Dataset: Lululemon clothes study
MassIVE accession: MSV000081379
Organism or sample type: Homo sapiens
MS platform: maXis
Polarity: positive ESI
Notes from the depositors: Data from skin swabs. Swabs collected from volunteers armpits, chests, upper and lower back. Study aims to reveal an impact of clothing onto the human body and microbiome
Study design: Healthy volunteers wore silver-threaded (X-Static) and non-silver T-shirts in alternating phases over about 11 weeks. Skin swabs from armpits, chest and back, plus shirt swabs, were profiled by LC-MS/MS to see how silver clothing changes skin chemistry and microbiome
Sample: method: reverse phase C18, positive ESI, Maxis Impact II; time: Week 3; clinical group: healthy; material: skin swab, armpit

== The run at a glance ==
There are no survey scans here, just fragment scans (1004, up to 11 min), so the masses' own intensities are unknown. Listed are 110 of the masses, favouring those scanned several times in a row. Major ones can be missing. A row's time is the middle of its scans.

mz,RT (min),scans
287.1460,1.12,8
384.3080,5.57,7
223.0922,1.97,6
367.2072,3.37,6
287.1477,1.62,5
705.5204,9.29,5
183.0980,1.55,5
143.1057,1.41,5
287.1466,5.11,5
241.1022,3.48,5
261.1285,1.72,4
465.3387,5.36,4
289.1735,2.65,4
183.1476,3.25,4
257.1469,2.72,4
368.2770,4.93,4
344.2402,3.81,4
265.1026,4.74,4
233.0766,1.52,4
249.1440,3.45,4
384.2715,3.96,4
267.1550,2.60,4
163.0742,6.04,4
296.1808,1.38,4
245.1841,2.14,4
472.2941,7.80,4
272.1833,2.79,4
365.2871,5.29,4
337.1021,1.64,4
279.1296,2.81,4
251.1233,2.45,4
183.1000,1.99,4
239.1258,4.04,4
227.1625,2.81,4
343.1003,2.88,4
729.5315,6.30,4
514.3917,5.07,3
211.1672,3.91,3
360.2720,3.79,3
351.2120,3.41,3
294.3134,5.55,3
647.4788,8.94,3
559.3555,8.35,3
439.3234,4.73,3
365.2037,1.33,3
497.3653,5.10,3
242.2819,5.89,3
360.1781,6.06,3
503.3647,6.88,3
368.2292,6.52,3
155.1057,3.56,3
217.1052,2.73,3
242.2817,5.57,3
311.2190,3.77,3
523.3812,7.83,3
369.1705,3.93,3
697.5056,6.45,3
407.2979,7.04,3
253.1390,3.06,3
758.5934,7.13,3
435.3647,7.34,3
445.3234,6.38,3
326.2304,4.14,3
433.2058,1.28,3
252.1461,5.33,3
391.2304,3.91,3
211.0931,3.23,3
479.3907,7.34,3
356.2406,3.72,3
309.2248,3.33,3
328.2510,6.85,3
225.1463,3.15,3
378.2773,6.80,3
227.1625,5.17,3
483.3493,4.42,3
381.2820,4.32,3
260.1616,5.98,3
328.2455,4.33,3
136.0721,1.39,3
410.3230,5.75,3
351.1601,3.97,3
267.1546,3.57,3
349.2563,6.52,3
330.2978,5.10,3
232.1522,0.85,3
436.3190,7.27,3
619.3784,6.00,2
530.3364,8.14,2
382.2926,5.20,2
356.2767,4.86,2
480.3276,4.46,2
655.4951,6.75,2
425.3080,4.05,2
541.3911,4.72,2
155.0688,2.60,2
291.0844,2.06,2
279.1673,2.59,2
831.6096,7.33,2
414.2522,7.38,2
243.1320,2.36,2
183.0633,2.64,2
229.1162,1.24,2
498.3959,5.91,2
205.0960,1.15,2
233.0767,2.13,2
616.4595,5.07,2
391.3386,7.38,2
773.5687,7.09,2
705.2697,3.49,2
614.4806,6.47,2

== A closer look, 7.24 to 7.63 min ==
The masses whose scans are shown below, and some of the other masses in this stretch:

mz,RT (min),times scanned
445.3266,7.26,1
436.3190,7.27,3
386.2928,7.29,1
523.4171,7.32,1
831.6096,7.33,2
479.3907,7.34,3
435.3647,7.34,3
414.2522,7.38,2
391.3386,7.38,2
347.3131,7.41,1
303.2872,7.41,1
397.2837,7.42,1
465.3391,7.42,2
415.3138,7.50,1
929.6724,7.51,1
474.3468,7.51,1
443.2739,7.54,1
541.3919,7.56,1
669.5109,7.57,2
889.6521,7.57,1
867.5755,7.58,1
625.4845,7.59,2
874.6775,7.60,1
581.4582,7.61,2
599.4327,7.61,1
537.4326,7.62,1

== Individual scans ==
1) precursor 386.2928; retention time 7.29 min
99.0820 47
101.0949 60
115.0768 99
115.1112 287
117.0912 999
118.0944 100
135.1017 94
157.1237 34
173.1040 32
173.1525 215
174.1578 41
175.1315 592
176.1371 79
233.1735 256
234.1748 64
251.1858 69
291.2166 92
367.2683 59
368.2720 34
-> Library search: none. Candidate ion formulas, none certain: C21H40NO5+, score 0.46.

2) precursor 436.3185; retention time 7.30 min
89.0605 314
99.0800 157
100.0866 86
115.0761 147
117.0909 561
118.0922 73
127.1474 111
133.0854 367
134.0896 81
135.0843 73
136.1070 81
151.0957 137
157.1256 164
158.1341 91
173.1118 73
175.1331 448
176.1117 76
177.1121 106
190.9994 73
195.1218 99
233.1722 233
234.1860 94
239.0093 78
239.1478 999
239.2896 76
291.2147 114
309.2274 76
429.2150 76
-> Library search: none. Formula: undetermined. Low-mass fragments fit 127.1474 C9H19+, 89.0605 C4H9O2+. Possible markers: 89.0605 (polyethylene glycol unit).

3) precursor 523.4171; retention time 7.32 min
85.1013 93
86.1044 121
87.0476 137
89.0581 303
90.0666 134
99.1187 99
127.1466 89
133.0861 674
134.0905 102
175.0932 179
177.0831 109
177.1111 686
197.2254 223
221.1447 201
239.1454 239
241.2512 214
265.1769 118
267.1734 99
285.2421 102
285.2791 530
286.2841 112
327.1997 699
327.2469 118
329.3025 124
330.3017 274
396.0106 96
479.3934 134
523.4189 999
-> Ion C28H59O8+, likely [M+H]+ of C28H58O8; structure open. (p = 0.90).
Peak assignments: 85.1013 = C6H13+; 99.1187 = C7H15+; 127.1466 = C9H19+; 197.2254 = C14H29+; 241.2512 = C16H33O+; 265.1769 = C16H25O3+; 285.2421 = C17H33O3+; 285.2791 = C18H37O2+; 327.1997 = C14H31O8+; 329.3025 = C20H41O3+; 479.3934 = C26H55O7+; 523.4189 = C28H59O8+ precursor
Chance of each structure for C28H58O8 [M+H]+: CCCCCCCCCCCCCCOCCOCCOCCOCCOCCOCCOCCO: 45%; something else: 55%

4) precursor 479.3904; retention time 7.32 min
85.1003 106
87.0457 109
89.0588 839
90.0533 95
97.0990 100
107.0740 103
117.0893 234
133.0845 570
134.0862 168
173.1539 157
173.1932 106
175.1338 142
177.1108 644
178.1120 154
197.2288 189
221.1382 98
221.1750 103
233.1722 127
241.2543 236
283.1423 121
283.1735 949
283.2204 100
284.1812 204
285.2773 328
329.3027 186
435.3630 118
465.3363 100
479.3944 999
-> Ion C26H55O7+, likely [M+H]+ of C26H54O7; structure open. (p = 0.94).
Peak assignments: 85.1003 = C6H13+; 87.0457 = C4H7O2+; 117.0893 = C6H13O2+; 173.1539 = C10H21O2+; 175.1338 = C9H19O3+; 197.2288 = C14H29+; 221.1750 = C11H25O4+; 233.1722 = C12H25O4+; 241.2543 = C16H33O+; 283.1735 = C12H27O7+; 285.2773 = C18H37O2+; 329.3027 = C20H41O3+; 479.3944 = C26H55O7+ precursor
Chance of each structure for C26H54O7 [M+H]+: 3,6,9,12,15,18-Hexaoxadotriacontan-1-ol, CCCCCCCCCCCCCCOCCOCCOCCOCCOCCOCCO: 47%; something else: 53%

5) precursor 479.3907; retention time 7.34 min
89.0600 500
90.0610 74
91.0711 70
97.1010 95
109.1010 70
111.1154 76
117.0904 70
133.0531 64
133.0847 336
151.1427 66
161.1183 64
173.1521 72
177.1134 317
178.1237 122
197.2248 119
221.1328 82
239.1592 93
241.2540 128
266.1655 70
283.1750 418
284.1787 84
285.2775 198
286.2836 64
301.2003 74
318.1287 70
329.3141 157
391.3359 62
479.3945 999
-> Ion formula probably C26H55O7+. (p = 0.58).
Peak assignments: 97.1010 = C7H13+; 109.1010 = C8H13+; 111.1154 = C8H15+; 117.0904 = C6H13O2+; 161.1183 = C8H17O3+; 173.1521 = C10H21O2+; 197.2248 = C14H29+; 241.2540 = C16H33O+; 283.1750 = C12H27O7+; 285.2775 = C18H37O2+; 479.3945 = C26H55O7+ precursor
Chance of each structure for C26H54O7 [M+H]+: 3,6,9,12,15,18-Hexaoxadotriacontan-1-ol, CCCCCCCCCCCCCCOCCOCCOCCOCCOCCOCCO: 38%; CCCCCCCCCCCCCCC(O)COCCOCCOCCOCCOCCO: 3%; something else: 59%

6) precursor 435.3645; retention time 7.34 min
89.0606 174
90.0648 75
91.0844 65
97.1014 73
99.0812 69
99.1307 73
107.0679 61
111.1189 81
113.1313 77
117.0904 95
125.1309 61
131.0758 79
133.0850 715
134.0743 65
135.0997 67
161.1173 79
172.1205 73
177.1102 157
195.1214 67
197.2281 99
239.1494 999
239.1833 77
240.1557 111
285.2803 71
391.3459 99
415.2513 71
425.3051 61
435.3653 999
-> Ion C24H51O6+, likely [M+H]+ of C24H50O6; structure open. (p = 0.93). Likely class: Organooxygen compounds.
Peak assignments: 97.1014 = C7H13+; 99.0812 = C6H11O+; 113.1313 = C8H17+; 117.0904 = C6H13O2+; 125.1309 = C9H17+; 161.1173 = C8H17O3+; 195.1214 = C8H19O5+; 197.2281 = C14H29+; 239.1494 = C10H23O6+; 285.2803 = C18H37O2+; 391.3459 = C22H47O5+; 435.3653 = C24H51O6+ precursor
Chance of each structure for C24H50O6 [M+H]+: CCCCCCCCCCCCCCOCCOCCOCCOCCOCCO: 47%; something else: 53%

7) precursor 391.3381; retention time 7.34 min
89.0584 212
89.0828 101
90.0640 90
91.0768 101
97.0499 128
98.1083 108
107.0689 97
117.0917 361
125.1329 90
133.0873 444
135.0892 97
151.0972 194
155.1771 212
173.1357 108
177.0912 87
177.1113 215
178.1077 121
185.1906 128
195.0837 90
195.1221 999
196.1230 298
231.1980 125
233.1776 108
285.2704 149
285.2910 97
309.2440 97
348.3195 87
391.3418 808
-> Ion C22H47O5+, likely [M+H]+ of C22H46O5; structure open. A better scan would help confirm this. (p = 0.81).
Peak assignments: 91.0768 = C4H11O2+; 107.0689 = C4H11O3+; 117.0917 = C6H13O2+; 125.1329 = C9H17+; 151.0972 = C6H15O4+; 185.1906 = C12H25O+; 195.1221 = C8H19O5+; 231.1980 = C13H27O3+; 233.1776 = C12H25O4+; 391.3418 = C22H47O5+ precursor
Chance of each structure for C22H46O5 [M+H]+: 2-[2-[2-(2-tetradecoxyethoxy)ethoxy]ethoxy]ethanol, CCCCCCCCCCCCCCOCCOCCOCCOCCO: 31%; 2-[2-[2-(2-tetradecan-6-yloxyethoxy)ethoxy]ethoxy]ethanol, CCCCCCCCC(CCCCC)OCCOCCOCCOCCO: 4%; 1-[2-[2-[2-(2-heptoxyethoxy)ethoxy]ethoxy]ethoxy]heptane, CCCCCCCOCCOCCOCCOCCOCCCCCCC: 4%; 1-[2-[2-[2-(2-hexoxyethoxy)ethoxy]ethoxy]ethoxy]octane, CCCCCCCCOCCOCCOCCOCCOCCCCCC: 4%; 2-[2-[2-(2-tetradecan-7-yloxyethoxy)ethoxy]ethoxy]ethanol, CCCCCCCC(CCCCCC)OCCOCCOCCOCCO: 4%; something else: 53%

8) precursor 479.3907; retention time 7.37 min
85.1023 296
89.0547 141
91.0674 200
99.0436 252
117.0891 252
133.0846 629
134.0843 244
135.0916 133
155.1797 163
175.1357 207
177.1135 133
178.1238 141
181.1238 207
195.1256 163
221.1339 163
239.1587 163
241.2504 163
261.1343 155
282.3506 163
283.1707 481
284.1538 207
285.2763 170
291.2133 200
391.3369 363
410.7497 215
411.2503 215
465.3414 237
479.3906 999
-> Ion formula probably C26H55O7+.

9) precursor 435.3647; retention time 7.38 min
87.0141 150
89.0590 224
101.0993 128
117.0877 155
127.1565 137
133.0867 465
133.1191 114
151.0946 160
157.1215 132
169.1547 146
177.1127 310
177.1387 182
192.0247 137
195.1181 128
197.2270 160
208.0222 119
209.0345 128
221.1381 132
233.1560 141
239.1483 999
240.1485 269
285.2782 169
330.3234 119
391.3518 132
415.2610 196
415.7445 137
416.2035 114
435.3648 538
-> Ion C24H51O6+, likely [M+H]+ of C24H50O6; structure open.

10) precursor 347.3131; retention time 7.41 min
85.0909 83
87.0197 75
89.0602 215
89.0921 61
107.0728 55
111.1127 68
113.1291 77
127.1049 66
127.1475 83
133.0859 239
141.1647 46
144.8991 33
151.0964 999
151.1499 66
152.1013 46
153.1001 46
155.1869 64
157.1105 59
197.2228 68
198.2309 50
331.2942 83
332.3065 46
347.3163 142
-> Tentatively 2-[2-(2-tetradecoxyethoxy)ethoxy]ethanol, CCCCCCCCCCCCCCOCCOCCOCCO or a related isomer (C20H42O4, [M+H]+). A better scan would help confirm this. (p = 0.58).
Peak assignments: 127.1475 = C9H19+; 141.1647 = C10H21+; 151.0964 = C6H15O4+; 151.1499 = C11H19+; 347.3163 = C20H43O4+ precursor

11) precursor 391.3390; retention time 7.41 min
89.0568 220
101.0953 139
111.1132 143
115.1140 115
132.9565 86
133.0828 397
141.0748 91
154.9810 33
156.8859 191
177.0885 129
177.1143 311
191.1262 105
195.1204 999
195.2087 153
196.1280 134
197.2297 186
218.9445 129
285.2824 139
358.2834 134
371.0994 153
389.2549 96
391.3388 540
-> Ion formula probably C22H47O5+. Some main peaks are unassigned, so the spectrum may be mixed.

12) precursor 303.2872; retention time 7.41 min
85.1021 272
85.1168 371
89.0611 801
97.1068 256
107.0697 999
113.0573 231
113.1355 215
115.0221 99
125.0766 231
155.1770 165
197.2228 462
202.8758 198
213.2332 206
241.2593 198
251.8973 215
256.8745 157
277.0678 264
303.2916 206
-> Composition C18H39O3+; not identified further. A better scan would help confirm this. Some main peaks are unassigned, so the spectrum may be mixed.

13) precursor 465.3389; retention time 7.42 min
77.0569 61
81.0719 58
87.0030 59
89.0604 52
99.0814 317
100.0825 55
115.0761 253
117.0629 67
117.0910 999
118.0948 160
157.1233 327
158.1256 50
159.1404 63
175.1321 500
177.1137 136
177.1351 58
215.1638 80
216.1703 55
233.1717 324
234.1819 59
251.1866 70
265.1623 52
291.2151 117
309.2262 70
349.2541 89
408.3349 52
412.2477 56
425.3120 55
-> Ion C24H49O8+, likely [M+H]+ of C24H48O8; structure open. (p = 0.73).
Peak assignments: 89.0604 = C4H9O2+; 99.0814 = C6H11O+; 115.0761 = C6H11O2+; 117.0910 = C6H13O2+; 157.1233 = C9H17O2+; 175.1321 = C9H19O3+; 177.1137 = C8H17O4+; 215.1638 = C12H23O3+; 251.1866 = C12H27O5+; 265.1623 = C12H25O6+; 291.2151 = C15H31O5+; 309.2262 = C15H33O6+; 425.3120 = C21H45O8+
Chance of each structure: PPG (8), CC(O)COC(C)COC(C)COC(C)COC(C)COC(C)COC(C)COC(C)CO as [M+H-H2O]+: 16%; 1,5,9,13,17,21,25,29-octaoxacyclodotriacontane, C1COCCCOCCCOCCCOCCCOCCCOCCCOCCCOC1 as [M+H]+: 4%; something else: 80%

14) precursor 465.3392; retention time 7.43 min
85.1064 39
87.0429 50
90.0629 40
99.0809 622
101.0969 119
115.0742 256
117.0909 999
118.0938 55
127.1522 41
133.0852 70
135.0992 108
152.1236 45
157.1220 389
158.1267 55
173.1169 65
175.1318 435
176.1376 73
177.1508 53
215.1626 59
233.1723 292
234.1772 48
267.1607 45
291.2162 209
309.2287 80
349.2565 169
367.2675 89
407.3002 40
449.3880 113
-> Ion C24H49O8+, likely [M+H]+ of C24H48O8; structure open. (p = 0.73).
Peak assignments: 87.0429 = C4H7O2+; 99.0809 = C6H11O+; 101.0969 = C6H13O+; 115.0742 = C6H11O2+; 117.0909 = C6H13O2+; 133.0852 = C6H13O3+; 157.1220 = C9H17O2+; 173.1169 = C9H17O3+; 175.1318 = C9H19O3+; 215.1626 = C12H23O3+; 233.1723 = C12H25O4+; 291.2162 = C15H31O5+; 309.2287 = C15H33O6+; 349.2565 = C18H37O6+; 367.2675 = C18H39O7+; 407.3002 = C21H43O7+
Chance of each structure: PPG (8), CC(O)COC(C)COC(C)COC(C)COC(C)COC(C)COC(C)COC(C)CO as [M+H-H2O]+: 16%; 1,5,9,13,17,21,25,29-octaoxacyclodotriacontane, C1COCCCOCCCOCCCOCCCOCCCOCCCOCCCOC1 as [M+H]+: 4%; something else: 80%

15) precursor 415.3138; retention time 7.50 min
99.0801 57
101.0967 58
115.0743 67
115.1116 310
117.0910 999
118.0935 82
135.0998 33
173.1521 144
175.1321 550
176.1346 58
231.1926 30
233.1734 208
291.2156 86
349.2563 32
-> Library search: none. Candidate ion formulas, none certain: C22H43N2O5+, score 0.16.

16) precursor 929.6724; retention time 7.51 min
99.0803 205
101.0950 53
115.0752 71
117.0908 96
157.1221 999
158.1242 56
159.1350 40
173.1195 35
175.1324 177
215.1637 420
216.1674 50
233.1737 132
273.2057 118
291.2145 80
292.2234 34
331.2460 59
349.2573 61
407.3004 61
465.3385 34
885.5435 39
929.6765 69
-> Ion formula probably C48H97O16+. (p = 0.82).
Peak assignments: 99.0803 = C6H11O+; 101.0950 = C6H13O+; 115.0752 = C6H11O2+; 117.0908 = C6H13O2+; 157.1221 = C9H17O2+; 175.1324 = C9H19O3+; 215.1637 = C12H23O3+; 233.1737 = C12H25O4+; 273.2057 = C15H29O4+; 291.2145 = C15H31O5+; 349.2573 = C18H37O6+; 407.3004 = C21H43O7+; 929.6765 = C48H97O16+ precursor

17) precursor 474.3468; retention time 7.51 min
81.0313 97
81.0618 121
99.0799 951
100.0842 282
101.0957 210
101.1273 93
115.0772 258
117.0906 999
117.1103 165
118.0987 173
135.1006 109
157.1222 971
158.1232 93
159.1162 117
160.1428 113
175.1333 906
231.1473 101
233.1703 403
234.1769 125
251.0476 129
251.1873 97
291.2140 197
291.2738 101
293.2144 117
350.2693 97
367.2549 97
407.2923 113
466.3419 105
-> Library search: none. Formula: undetermined. Low-mass fragments fit 160.1428 C7H18N3O+, 135.1006 C6H15O3+, 118.0987 C4H12N3O+, 115.0772 C6H11O2+.

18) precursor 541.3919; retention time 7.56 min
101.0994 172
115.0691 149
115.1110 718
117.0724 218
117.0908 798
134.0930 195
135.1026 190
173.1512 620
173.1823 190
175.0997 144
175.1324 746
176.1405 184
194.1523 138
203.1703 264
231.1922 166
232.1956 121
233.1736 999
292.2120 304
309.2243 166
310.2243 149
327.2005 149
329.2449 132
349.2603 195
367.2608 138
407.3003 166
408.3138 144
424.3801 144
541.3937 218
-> [M+H]+ of C27H56O10, probably PPG (9), CC(O)COC(C)COC(C)COC(C)COC(C)COC(C)COC(C)COC(C)COC(C)CO. (p = 0.83).
Peak assignments: 115.1110 = C7H15O+; 117.0908 = C6H13O2+; 135.1026 = C6H15O3+; 175.1324 = C9H19O3+; 233.1736 = C12H25O4+; 309.2243 = C15H33O6+; 327.2005 = C14H31O8+; 349.2603 = C18H37O6+; 407.3003 = C21H43O7+; 541.3937 = C27H57O10+ precursor
Chance of each structure for C27H56O10 [M+H]+: PPG (9), CC(O)COC(C)COC(C)COC(C)COC(C)COC(C)COC(C)COC(C)COC(C)CO: 83%; something else: 17%

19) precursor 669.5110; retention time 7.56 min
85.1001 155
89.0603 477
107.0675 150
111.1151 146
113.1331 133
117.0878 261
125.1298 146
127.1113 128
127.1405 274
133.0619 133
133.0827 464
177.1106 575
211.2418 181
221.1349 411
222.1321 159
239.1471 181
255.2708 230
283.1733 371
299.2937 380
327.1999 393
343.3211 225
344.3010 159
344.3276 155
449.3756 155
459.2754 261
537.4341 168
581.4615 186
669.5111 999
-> Ion formula probably C35H73O11+. (p = 0.58).
Peak assignments: 85.1001 = C6H13+; 89.0603 = C4H9O2+; 111.1151 = C8H15+; 113.1331 = C8H17+; 127.1113 = C8H15O+; 177.1106 = C8H17O4+; 211.2418 = C15H31+; 221.1349 = C17H17+; 239.1471 = C10H23O6+; 255.2708 = C17H35O+; 283.1733 = C12H27O7+; 299.2937 = C19H39O2+; 327.1999 = C14H31O8+; 343.3211 = C21H43O3+; 459.2754 = C20H43O11+; 537.4341 = C29H61O8+; 581.4615 = C31H65O9+; 669.5111 = C35H73O11+ precursor
Chance of each structure for C35H72O11 [M+H]+: CCCCCCCCCCCCCCCOCCOCCOCCOCCOCCOCCOCCOCCOCCOCCO: 38%; something else: 62%

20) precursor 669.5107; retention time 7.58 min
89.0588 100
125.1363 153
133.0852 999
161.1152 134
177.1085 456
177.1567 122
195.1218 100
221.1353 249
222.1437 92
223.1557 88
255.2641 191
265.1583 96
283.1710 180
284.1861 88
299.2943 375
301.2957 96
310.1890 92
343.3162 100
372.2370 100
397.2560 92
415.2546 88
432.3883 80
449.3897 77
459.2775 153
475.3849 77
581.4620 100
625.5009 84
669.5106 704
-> Ion C35H73O11+, likely [M+H]+ of C35H72O11; structure open. A better scan would help confirm this. (p = 0.70).
Peak assignments: 89.0588 = C4H9O2+; 133.0852 = C6H13O3+; 195.1218 = C8H19O5+; 223.1557 = C10H23O5+; 265.1583 = C19H21O+; 283.1710 = C19H23O2+; 299.2943 = C19H39O2+; 415.2546 = C18H39O10+; 459.2775 = C20H43O11+; 581.4620 = C31H65O9+; 669.5106 = C35H73O11+ precursor
Chance of each structure for C35H72O11 [M+H]+: CCCCCCCCCCCCCCCOCCOCCOCCOCCOCCOCCOCCOCCOCCOCCO: 24%; CCCCCCCCCCCCCOCCOCC(CC)OCCOCCOCCOCCOCCOCCOCCOCCO: 3%; something else: 73%

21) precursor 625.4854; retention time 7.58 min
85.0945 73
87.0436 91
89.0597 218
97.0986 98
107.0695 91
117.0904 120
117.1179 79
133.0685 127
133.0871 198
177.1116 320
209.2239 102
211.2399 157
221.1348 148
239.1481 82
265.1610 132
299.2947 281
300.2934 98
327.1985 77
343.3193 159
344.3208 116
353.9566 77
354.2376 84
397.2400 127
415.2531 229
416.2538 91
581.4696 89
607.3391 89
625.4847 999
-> Ion formula probably C33H69O10+. This ion alone may not settle the call. (p = 0.86).
Peak assignments: 87.0436 = C4H7O2+; 89.0597 = C4H9O2+; 107.0695 = C4H11O3+; 117.0904 = C6H13O2+; 133.0871 = C6H13O3+; 177.1116 = C8H17O4+; 211.2399 = C15H31+; 221.1348 = C17H17+; 239.1481 = C10H23O6+; 265.1610 = C19H21O+; 299.2947 = C19H39O2+; 343.3193 = C21H43O3+; 397.2400 = C18H37O9+; 415.2531 = C18H39O10+; 581.4696 = C31H65O9+; 625.4847 = C33H69O10+ precursor

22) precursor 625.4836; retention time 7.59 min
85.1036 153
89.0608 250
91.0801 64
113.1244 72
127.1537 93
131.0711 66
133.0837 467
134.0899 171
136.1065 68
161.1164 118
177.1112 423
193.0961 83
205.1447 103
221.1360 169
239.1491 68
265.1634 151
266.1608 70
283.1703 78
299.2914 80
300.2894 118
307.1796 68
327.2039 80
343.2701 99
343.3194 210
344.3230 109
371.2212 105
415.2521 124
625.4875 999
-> Ion formula probably C33H69O10+. This ion alone may not settle the call. (p = 0.82).
Peak assignments: 89.0608 = C4H9O2+; 131.0711 = C6H11O3+; 161.1164 = C8H17O3+; 177.1112 = C8H17O4+; 205.1447 = C10H21O4+; 221.1360 = C10H21O5+; 239.1491 = C10H23O6+; 265.1634 = C12H25O6+; 283.1703 = C19H23O2+; 299.2914 = C19H39O2+; 327.2039 = C14H31O8+; 343.3194 = C21H43O3+; 415.2521 = C18H39O10+; 625.4875 = C33H69O10+ precursor

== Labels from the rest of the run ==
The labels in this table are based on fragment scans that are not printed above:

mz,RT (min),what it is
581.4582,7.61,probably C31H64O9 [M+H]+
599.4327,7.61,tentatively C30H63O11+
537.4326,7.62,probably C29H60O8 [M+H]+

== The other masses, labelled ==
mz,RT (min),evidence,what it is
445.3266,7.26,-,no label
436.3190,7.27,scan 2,no label
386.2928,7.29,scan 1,no label
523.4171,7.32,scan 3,"probably C28H58O8 [M+H]+, in a PEG-type series, so probably a contaminant"
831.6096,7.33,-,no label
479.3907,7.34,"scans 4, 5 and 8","probably C26H54O7 [M+H]+, in a PEG-type series, so probably a contaminant"
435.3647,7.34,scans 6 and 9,"probably C24H50O6 [M+H]+, in a PEG-type series, so probably a contaminant"
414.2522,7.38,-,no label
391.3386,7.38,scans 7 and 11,"probably C22H46O5 [M+H]+, in a PEG-type series, so probably a contaminant"
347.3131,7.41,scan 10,"tentatively 2-[2-(2-tetradecoxyethoxy)ethoxy]ethanol or an isomer, C20H42O4 [M+H]+, usually a lab contaminant"
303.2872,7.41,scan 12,"probably C18H39O3+ (the spectrum may be mixed), in a PEG-type series, so probably a contaminant"
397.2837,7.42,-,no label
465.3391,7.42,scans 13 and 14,probably C24H48O8 [M+H]+
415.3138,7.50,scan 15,no label
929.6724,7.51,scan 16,tentatively C48H97O16+
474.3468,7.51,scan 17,no label
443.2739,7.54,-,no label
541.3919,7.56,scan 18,"likely PPG (9), C27H56O10 [M+H]+, usually a lab contaminant"
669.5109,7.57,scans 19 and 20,probably C35H72O11 [M+H]+
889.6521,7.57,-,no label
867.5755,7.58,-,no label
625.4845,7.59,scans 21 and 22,tentatively C33H69O10+
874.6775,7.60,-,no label